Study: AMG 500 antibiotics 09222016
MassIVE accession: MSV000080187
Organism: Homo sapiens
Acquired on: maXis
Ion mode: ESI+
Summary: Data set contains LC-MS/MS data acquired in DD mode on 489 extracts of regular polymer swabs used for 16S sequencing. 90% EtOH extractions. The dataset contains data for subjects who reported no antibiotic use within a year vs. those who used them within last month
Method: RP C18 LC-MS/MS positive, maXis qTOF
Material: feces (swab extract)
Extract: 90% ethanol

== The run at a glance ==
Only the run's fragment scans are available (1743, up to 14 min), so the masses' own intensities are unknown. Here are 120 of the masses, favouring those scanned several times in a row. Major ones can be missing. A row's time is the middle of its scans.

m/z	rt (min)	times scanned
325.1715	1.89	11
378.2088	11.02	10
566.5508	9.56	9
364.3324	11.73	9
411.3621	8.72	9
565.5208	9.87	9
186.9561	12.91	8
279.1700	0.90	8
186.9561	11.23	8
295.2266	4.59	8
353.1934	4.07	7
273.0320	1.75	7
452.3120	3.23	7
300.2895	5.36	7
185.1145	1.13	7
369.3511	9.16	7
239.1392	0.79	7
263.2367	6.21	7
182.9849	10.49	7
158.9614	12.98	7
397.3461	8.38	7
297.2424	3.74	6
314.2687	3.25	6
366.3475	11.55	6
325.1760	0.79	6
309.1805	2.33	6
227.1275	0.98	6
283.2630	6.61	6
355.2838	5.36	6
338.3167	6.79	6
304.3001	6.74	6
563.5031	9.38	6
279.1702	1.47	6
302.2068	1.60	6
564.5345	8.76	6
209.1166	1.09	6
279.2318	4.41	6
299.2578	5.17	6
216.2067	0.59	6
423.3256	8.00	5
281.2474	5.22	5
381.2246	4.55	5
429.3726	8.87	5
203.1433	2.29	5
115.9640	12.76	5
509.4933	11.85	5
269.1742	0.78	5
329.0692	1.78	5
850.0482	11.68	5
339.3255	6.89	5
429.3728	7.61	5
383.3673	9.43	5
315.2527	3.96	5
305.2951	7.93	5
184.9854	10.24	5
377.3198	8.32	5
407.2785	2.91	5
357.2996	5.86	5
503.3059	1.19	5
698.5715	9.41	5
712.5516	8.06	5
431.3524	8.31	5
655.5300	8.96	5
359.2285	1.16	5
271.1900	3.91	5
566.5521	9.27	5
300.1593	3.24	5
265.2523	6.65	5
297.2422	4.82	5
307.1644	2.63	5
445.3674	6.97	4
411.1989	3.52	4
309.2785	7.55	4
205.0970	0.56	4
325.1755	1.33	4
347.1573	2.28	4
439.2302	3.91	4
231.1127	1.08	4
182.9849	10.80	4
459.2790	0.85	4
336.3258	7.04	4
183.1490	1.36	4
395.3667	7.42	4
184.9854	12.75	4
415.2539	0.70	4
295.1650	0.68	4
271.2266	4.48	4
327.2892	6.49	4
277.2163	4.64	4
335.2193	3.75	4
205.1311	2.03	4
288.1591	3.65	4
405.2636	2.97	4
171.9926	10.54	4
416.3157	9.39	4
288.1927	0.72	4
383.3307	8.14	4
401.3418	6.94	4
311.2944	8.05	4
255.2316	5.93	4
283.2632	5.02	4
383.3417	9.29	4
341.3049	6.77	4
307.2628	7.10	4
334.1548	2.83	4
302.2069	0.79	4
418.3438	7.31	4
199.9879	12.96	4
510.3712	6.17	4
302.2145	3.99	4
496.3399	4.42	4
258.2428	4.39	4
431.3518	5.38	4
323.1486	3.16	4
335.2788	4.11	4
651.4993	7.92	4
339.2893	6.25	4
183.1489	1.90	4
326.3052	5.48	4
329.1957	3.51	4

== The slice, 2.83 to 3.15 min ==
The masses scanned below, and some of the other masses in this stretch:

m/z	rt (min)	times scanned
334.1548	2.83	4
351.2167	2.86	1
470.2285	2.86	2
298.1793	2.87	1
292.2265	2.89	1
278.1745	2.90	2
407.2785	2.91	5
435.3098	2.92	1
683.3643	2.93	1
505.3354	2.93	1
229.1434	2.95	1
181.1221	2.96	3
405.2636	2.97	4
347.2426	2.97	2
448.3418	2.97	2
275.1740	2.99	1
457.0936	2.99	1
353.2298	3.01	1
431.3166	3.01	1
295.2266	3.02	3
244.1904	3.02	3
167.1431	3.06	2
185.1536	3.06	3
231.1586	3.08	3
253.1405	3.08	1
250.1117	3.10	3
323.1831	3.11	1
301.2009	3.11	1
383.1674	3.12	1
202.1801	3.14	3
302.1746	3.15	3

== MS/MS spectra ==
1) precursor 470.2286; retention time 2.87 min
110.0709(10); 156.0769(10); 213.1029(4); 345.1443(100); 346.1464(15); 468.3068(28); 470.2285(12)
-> By mass alone: 156.0769 C6H10N3O2+, 110.0709 C5H8N3+.

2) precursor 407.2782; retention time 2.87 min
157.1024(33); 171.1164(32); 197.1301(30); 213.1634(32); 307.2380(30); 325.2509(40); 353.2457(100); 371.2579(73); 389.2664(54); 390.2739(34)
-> Ion formula C24H39O5+; adduct and structure open.

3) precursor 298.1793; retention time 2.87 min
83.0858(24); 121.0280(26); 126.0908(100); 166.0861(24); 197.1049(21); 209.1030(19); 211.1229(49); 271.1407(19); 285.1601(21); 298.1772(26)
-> By mass alone: 83.0858 C6H11+.

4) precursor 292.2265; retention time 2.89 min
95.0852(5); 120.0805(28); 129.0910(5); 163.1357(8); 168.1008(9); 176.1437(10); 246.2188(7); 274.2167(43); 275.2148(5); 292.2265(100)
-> Mass differences fit H2O to 274.2167. Tentative formulas, best first: C18H30NO2+, score 0.96. The first would be C18H29NO2 as [M+H]+. If C18H30NO2+: fragment formulas: 274.2167 C18H28NO+, 176.1437 C12H18N+, 129.0910 C7H13O2+, 120.0805 C8H10N+, 95.0852 C7H11+.

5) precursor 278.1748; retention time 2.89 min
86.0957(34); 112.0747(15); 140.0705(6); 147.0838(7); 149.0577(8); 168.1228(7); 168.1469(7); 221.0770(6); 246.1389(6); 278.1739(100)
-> Tentative composition C16H24NO3+.

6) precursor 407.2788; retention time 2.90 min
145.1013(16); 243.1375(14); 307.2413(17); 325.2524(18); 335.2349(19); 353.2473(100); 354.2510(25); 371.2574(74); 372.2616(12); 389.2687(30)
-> Tentative: 3-alpha-7-beta-12-keto (C24H38O5, [M+H]+), CC(CCC(=O)O)C1CCC2C3C(O)CC4CC(O)CCC4(C)C3CC(=O)C12C, or a close isomer. Compound class: Steroids and steroid derivatives.
Peaks: 389.2687 C24H37O4+ (H2O lost); 371.2574 C24H35O3+ (2 H2O lost); 353.2473 C24H33O2+ (3 H2O lost); 325.2524 C23H33O+; 307.2413 C23H31+; 145.1013 C11H13+

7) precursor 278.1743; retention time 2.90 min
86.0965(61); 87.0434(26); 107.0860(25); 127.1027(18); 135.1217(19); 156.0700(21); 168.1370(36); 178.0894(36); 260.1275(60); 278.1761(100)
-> Tentative composition C16H24NO3+. Some main peaks are unassigned, so the spectrum may be mixed.

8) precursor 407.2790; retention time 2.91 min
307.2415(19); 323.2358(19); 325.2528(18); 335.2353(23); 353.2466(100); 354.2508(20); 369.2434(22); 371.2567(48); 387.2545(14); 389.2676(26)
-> Tentative: 3-alpha-7-beta-12-keto (C24H38O5, [M+H]+), CC(CCC(=O)O)C1CCC2C3C(O)CC4CC(O)CCC4(C)C3CC(=O)C12C, or a close isomer. Class: Lipids and lipid-like molecules / Steroids and steroid derivatives.
Peaks: 389.2676 C24H37O4+ (H2O lost); 371.2567 C24H35O3+ (2 H2O lost); 353.2466 C24H33O2+ (3 H2O lost); 325.2528 C23H33O+; 307.2415 C23H31+

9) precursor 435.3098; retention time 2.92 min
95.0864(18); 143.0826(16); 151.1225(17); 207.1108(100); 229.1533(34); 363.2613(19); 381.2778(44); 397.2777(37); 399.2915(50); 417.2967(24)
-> Tentative composition C26H43O5+.

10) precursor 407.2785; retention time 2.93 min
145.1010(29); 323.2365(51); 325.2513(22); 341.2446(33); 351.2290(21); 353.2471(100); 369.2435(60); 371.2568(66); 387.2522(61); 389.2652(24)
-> [M+H]+ of C24H38O5; probably 3-alpha-7-beta-12-keto, CC(CCC(=O)O)C1CCC2C3C(O)CC4CC(O)CCC4(C)C3CC(=O)C12C or a near isomer.

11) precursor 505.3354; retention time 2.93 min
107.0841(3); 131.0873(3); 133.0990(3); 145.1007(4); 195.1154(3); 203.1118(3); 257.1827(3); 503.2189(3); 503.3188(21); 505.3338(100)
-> By mass alone: 145.1007 C11H13+.

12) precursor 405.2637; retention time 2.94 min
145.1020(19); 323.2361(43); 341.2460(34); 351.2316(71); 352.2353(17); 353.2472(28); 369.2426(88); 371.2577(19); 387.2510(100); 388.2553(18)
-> Ion formula C24H37O5+; adduct and structure open. Class: Steroids and steroid derivatives.
Peaks: 369.2426 C24H33O3+ (2 H2O lost); 351.2316 C24H31O2+ (3 H2O lost); 323.2361 C23H31O+; 145.1020 C11H13+

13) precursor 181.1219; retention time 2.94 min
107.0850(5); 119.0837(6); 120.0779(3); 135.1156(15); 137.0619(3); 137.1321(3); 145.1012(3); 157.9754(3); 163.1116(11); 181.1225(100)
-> Likely formula C11H16O2 ([M+H]+, ion C11H17O2+).

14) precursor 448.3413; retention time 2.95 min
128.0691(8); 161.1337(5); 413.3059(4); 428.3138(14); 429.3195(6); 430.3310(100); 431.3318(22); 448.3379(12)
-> Tentative composition C27H46NO4+. Class: Steroids and steroid derivatives. A better scan would help confirm this.
Peaks: 448.3379 precursor; 430.3310 C27H44NO3+ (H2O lost); 413.3059 C27H41O3+ (H2O + NH3 lost)

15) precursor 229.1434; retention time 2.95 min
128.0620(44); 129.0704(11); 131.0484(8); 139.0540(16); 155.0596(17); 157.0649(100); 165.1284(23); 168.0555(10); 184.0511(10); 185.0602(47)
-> Tentative composition C12H21O4+. A better scan would help confirm this.

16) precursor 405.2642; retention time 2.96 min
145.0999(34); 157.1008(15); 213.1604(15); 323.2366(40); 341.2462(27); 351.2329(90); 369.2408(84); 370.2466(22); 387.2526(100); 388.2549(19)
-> Likely formula C24H36O5 ([M+H]+, ion C24H37O5+). Class: Steroids and steroid derivatives.
Possible structures for C24H36O5 [M+H]+ (probability): 7beta-hydroxy-3,12-dioxo-5beta-cholan-24-oate, CC(CCC(=O)O)C1CCC2C3C(O)CC4CC(=O)CCC4(C)C3CC(=O)C12C (0.19); 3alpha-Hydroxy-1,7-dioxo-5beta-cholan-24-oic Acid, CC(CCC(=O)O)C1CCC2C3C(=O)CC4CC(O)CC(=O)C4(C)C3CCC12C (0.05); 6,7-diketolithocholic acid, CC(CCC(=O)O)C1CCC2C3C(=O)C(=O)C4CC(O)CCC4(C)C3CCC12C (0.05); 2beta,3beta-Dihydroxy-6-oxo-5alpha-chol-7-en-24-oic acid, CC(CCC(=O)O)C1CCC2C3=CC(=O)C4CC(O)C(O)CC4(C)C3CCC21C (0.03); none of these (0.68)
Peaks: 387.2526 C24H35O4+ (H2O lost); 351.2329 C24H31O2+ (3 H2O lost); 341.2462 C23H33O2+ (CH2O2 + H2O lost); 323.2366 C23H31O+; 157.1008 C12H13+

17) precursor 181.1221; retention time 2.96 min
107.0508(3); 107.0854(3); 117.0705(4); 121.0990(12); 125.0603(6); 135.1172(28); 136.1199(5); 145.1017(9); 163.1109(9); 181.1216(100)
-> Likely formula C11H16O2 ([M+H]+, ion C11H17O2+). Class: Lactones.
Possible structures for C11H16O2 [M+H]+ (probability): Dihydroactinidiolide, CC1(C)CCCC2(C)OC(=O)C=C12 (0.23); C=CCC12CCCC1(C)CC(=O)O2 (0.06); 4,4,7a-trimethyl-3a,5-dihydro-3H-1-benzofuran-2-one, CC1(C)CC=CC2(C)OC(=O)CC12 (in silico) (0.03); none of these (0.68)
Peaks: 181.1216 precursor; 163.1109 C11H15O+ (H2O lost); 145.1017 C11H13+ (2 H2O lost); 135.1172 C10H15+ (CH2O2 lost); 125.0603 C7H9O2+ (C4H8 lost); 117.0705 C9H9+; 107.0854 C8H11+ (C3H6O2 lost)

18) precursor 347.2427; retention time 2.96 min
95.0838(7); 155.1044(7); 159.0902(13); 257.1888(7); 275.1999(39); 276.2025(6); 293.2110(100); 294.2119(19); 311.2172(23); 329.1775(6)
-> Tentative composition C18H35O6+. A better scan would help confirm this.
Possible structures for C18H34O6 [M+H]+ (probability): Phloionic acid, O=C(O)CCCCCCCC(O)C(O)CCCCCCCC(=O)O (0.28); none of these (0.72)
Peaks: 293.2110 C18H29O3+ (3 H2O lost); 275.1999 C18H27O2+

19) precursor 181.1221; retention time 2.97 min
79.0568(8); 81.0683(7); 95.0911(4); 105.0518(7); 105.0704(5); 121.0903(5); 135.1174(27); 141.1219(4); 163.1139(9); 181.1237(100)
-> Mass differences fit CH2O2 to 135.1174. By mass alone: 105.0704 C8H9+.

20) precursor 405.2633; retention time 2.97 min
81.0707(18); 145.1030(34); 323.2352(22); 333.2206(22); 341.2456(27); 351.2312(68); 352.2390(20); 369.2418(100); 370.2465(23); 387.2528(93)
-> Mass differences fit H2O to 387.2528, 2 H2O to 369.2418, 3 H2O to 351.2312.

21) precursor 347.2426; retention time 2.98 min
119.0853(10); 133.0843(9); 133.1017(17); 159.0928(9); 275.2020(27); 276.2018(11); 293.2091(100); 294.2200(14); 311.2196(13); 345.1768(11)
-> Tentative composition C18H35O6+.

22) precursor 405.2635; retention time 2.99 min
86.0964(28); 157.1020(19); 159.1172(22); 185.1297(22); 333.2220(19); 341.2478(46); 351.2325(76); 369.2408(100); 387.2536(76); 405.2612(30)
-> Mass differences fit H2O to 387.2536, 3 H2O to 351.2325, CH2O2 + H2O to 341.2478. By mass alone: 159.1172 C12H15+, 86.0964 C5H12N+. Commonly read as 86.0964 (leucine or isoleucine immonium), though other structures fit.

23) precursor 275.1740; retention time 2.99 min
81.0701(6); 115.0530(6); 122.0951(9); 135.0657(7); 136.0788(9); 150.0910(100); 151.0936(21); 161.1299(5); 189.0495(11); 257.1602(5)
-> By mass alone: 150.0910 C9H12NO+, 81.0701 C6H9+.

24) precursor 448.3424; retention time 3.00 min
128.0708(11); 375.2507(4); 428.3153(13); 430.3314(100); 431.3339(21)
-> Ion formula C27H46NO4+; adduct and structure open. Class: Steroids and steroid derivatives.
Peaks: 430.3314 C27H44NO3+ (H2O lost); 128.0708 C6H10NO2+

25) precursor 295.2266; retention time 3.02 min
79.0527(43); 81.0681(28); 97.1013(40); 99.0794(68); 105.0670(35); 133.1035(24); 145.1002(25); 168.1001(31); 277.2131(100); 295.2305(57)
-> By mass alone: 97.1013 C7H13+.

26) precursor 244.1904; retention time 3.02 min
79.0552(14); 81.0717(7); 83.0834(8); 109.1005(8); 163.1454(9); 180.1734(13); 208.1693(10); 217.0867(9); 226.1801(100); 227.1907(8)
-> [M+H]+ of C13H25NO3; a weak lead is N-Undecanoylglycine, CCCCCCCCCCC(=O)NCC(=O)O or something close to it.
Possible structures for C13H25NO3 [M+H]+ (probability): N-Undecanoylglycine, CCCCCCCCCCC(=O)NCC(=O)O (0.44); none of these (0.56)
Peaks: 226.1801 C13H24NO2+ (H2O lost); 208.1693 C13H22NO+ (2 H2O lost); 109.1005 C8H13+ (C5H13NO3 lost)

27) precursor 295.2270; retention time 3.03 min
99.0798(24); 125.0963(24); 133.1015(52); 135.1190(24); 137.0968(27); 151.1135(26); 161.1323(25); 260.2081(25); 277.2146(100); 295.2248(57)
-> By mass alone: 161.1323 C12H17+, 133.1015 C10H13+, 125.0963 C8H13O+.

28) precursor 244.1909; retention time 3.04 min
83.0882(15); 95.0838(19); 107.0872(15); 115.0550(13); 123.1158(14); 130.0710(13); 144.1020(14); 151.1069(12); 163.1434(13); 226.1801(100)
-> Tentative composition C13H26NO3+.

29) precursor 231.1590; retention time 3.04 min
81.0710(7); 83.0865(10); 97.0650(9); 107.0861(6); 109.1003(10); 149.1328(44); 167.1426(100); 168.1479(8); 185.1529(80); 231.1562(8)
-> Likely formula C12H22O4 ([M+H]+, ion C12H23O4+).
Peaks: 231.1562 precursor; 185.1529 C11H21O2+ (CH2O2 lost); 167.1426 C11H19O+ (CH2O2 + H2O lost); 149.1328 C11H17+; 109.1003 C8H13+ (C4H10O4 lost); 107.0861 C8H11+; 97.0650 C6H9O+ (C6H14O3 lost)

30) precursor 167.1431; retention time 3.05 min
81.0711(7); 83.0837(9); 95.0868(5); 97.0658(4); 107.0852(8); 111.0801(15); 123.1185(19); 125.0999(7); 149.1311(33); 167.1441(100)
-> Ion formula C11H19O+; adduct and structure open.

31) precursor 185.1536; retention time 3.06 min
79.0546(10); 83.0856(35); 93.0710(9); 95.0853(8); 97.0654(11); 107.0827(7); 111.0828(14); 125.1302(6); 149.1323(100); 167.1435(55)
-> [M+H]+ of C11H20O2; probably delta-Undecalactone, CCCCCCC1CCCC(=O)O1 or a near isomer. Class: Lactones.
Possible structures (probability): delta-Undecalactone, CCCCCCC1CCCC(=O)O1 as [M+H]+ (0.11); 3S-hydroxy-undecanoic acid, CCCCCCCCC(O)CC(=O)O as [M+H-H2O]+ (0.05); gamma-Undecalactone, CCCCCCCC1CCC(=O)O1 as [M+H]+ (0.05); CCCCCCC1(C)CCC(=O)O1 as [M+H]+ (0.04); none of these (0.75)
Peaks: 167.1435 C11H19O+ (H2O lost); 149.1323 C11H17+ (2 H2O lost); 97.0654 C6H9O+ (C5H12O lost); 95.0853 C7H11+ (C4H10O2 lost); 83.0856 C6H11+ (C5H10O2 lost); 79.0546 C6H7+

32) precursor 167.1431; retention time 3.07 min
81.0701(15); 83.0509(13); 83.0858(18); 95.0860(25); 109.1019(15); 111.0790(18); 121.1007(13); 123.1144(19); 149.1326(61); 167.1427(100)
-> Comes out with scan 31, and the two masses fit one molecule, C11H20O2, as [M+H]+ there and [M+H-H2O]+ here. The ion is then C11H19O+.
Peaks: 167.1427 precursor; 149.1326 C11H17+ (H2O lost); 121.1007 C9H13+ (C2H6O lost); 109.1019 C8H13+ (C3H6O lost); 95.0860 C7H11+ (C4H8O lost); 83.0858 C6H11+ (C5H8O lost); 81.0701 C6H9+ (C5H10O lost)

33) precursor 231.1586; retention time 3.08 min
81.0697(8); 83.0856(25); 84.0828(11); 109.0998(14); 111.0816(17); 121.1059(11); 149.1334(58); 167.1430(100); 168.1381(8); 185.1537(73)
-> Mass differences fit CH2O2 to 185.1537, CH2O2 + H2O to 167.1430. By mass alone: 168.1381 C10H18NO+, 167.1430 C11H19O+, 83.0856 C6H11+, 81.0697 C6H9+.

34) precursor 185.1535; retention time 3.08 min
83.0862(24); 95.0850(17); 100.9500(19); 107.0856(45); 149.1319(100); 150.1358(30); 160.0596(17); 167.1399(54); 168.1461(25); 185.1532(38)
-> [M+H]+ of C11H20O2; a weak lead is gamma-Undecalactone, CCCCCCCC1CCC(=O)O1 or something close to it.

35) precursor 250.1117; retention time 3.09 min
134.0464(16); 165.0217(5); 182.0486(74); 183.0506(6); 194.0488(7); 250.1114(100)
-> Likely formula C11H15N5S ([M+H]+, ion C11H16N5S+). Class: Imidazopyrimidines.
Possible structures for C11H15N5S [M+H]+ (probability): N-(3-methylbut-2-enyl)-2-methylsulfanyl-7H-purin-6-amine, CSc1nc(NCC=C(C)C)c2[nH]cnc2n1 (0.34); none of these (0.66)
Peaks: 250.1114 precursor; 194.0488 C7H8N5S+ (C4H8 lost); 182.0486 C6H8N5S+ (C5H8 lost); 134.0464 C5H4N5+ (C6H12S lost)

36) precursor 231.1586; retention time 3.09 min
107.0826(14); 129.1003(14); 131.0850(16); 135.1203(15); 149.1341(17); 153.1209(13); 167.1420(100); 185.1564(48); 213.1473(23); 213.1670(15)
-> Mass differences fit H2O to 213.1473, CH2O2 + H2O to 167.1420.

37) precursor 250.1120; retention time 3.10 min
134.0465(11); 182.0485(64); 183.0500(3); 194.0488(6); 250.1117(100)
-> Likely formula C11H15N5S ([M+H]+, ion C11H16N5S+). A better scan would help confirm this.
Possible structures for C11H15N5S [M+H]+ (probability): N-(3-methylbut-2-enyl)-2-methylsulfanyl-7H-purin-6-amine, CSc1nc(NCC=C(C)C)c2[nH]cnc2n1 (0.13); none of these (0.87)
Peaks: 250.1117 precursor; 194.0488 C7H8N5S+ (C4H8 lost); 182.0485 C6H8N5S+ (C5H8 lost); 134.0465 C5H4N5+ (C6H12S lost)

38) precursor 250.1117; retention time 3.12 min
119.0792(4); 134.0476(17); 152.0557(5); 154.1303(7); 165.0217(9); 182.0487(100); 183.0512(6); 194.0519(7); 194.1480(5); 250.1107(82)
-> Tentatively N-(3-methylbut-2-enyl)-2-methylsulfanyl-7H-purin-6-amine, CSc1nc(NCC=C(C)C)c2[nH]cnc2n1 (C11H15N5S, [M+H]+). A better scan would help confirm this.
Possible structures for C11H15N5S [M+H]+ (probability): N-(3-methylbut-2-enyl)-2-methylsulfanyl-7H-purin-6-amine, CSc1nc(NCC=C(C)C)c2[nH]cnc2n1 (0.53); none of these (0.47)
Peaks: 250.1107 precursor; 182.0487 C6H8N5S+ (C5H8 lost)

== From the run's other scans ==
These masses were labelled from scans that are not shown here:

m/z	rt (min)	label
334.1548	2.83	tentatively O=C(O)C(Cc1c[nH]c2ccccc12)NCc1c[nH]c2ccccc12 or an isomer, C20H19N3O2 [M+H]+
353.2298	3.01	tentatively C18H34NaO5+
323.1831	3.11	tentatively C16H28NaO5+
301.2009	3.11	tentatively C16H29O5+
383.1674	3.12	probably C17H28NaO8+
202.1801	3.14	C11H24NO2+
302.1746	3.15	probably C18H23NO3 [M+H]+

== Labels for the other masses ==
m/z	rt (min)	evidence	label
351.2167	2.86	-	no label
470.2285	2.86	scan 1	no label
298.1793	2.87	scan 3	no label
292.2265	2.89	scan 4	no label
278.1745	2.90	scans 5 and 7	tentatively C16H24NO3+
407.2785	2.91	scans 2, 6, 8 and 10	likely 3-alpha-7-beta-12-keto or an isomer, C24H38O5 [M+H]+
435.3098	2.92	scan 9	tentatively C26H43O5+
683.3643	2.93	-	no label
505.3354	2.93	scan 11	no label
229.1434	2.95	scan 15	tentatively C12H21O4+
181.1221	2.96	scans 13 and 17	probably C11H16O2 [M+H]+
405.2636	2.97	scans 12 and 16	probably C24H36O5 [M+H]+
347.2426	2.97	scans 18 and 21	tentatively C18H35O6+
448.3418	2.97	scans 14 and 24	tentatively C27H46NO4+
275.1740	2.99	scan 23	no label
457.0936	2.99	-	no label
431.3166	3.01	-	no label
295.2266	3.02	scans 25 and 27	no label
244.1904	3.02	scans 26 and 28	tentatively N-Undecanoylglycine or an isomer, C13H25NO3 [M+H]+
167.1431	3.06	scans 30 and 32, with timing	probably [M+H-H2O]+ of the molecule that gives 185.1536 (likely delta-Undecalactone or an isomer)
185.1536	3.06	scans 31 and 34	likely delta-Undecalactone or an isomer, C11H20O2 [M+H]+
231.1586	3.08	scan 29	probably C12H22O4 [M+H]+
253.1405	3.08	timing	probably [M+Na]+ of the molecule that gives 231.1586 (C12H22O4)
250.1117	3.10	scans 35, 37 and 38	tentatively N-(3-methylbut-2-enyl)-2-methylsulfanyl-7H-purin-6-amine, C11H15N5S [M+H]+

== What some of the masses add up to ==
- At 3.06 min, 2 masses probably come from one molecule, likely delta-Undecalactone or an isomer (C11H20O2): 185.1536 [M+H]+ and 167.1431 [M+H-H2O]+.
- At 3.08 min, 2 masses probably come from one molecule, C12H22O4: 231.1586 [M+H]+ and 253.1405 [M+Na]+.